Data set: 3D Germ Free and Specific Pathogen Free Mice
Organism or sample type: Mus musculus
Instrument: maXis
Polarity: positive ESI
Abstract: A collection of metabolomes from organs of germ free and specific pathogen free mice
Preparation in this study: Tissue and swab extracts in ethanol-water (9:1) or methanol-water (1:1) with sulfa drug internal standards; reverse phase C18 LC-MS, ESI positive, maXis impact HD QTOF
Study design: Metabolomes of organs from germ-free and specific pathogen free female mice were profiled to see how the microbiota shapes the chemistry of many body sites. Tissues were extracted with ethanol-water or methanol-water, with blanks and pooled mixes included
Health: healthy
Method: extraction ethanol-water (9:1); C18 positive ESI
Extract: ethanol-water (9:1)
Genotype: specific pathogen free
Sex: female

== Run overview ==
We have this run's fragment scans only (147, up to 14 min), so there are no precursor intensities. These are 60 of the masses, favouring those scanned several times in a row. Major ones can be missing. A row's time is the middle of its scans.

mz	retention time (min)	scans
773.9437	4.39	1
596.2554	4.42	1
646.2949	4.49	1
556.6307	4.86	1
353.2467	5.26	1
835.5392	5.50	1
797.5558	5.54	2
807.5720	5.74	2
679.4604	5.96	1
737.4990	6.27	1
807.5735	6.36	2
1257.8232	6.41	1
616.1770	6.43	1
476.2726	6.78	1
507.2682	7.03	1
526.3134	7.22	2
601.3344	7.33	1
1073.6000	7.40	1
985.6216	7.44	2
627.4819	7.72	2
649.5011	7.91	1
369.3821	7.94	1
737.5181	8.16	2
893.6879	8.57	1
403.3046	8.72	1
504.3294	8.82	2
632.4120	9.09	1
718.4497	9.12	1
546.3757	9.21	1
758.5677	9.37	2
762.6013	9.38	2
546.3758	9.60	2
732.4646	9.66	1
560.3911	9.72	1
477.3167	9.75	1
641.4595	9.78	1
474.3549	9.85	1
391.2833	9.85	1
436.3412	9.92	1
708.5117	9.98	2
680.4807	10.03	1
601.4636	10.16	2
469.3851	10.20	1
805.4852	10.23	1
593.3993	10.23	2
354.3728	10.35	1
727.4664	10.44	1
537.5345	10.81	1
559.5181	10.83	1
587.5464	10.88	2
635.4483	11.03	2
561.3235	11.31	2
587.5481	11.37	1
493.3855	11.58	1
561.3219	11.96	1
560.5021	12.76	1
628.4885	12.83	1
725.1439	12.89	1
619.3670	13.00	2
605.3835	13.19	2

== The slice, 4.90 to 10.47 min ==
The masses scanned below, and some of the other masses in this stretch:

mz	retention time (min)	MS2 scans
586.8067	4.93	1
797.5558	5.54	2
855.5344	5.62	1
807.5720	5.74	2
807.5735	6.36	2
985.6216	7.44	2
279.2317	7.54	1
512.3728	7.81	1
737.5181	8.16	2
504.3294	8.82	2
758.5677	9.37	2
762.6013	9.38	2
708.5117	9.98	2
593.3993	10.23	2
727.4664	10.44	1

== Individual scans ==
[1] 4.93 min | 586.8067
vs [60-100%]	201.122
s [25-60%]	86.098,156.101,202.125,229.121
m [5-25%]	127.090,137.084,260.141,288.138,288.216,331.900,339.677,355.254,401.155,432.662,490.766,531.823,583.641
No confident formula. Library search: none.

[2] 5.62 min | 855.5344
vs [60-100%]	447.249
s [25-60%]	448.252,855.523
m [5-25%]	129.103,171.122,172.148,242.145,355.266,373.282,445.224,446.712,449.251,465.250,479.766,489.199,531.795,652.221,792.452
Small ions: 129.103 C6H13N2O+. No confident formula. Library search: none.

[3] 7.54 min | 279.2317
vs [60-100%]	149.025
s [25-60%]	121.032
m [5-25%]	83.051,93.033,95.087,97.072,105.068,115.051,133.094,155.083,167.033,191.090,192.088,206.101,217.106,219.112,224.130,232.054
Tentative composition C18H31O2+. Some main peaks are unassigned, so the spectrum may be mixed.

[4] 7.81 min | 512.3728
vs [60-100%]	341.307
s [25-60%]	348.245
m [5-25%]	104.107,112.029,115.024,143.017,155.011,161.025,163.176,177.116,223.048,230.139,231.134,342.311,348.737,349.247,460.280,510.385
Tentative composition C32H50NO4+.

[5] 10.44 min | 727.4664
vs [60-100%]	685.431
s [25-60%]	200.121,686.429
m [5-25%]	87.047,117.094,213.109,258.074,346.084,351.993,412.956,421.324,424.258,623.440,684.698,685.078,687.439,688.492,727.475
Tentative composition C38H73KO8P+. Another ion of the same compound would help confirm this.

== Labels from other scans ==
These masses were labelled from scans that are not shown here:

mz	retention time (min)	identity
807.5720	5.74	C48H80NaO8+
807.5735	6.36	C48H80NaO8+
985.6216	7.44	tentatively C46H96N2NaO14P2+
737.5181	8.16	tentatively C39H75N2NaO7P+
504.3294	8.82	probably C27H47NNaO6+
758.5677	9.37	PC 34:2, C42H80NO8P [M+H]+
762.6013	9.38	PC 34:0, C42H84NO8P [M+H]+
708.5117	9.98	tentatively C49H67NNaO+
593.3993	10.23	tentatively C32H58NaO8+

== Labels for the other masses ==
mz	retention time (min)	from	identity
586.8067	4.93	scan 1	unknown
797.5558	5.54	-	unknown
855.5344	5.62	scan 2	unknown
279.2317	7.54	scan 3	tentatively C18H31O2+ (the spectrum may be mixed)
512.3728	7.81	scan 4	tentatively C32H50NO4+
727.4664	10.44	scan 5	tentatively C38H73KO8P+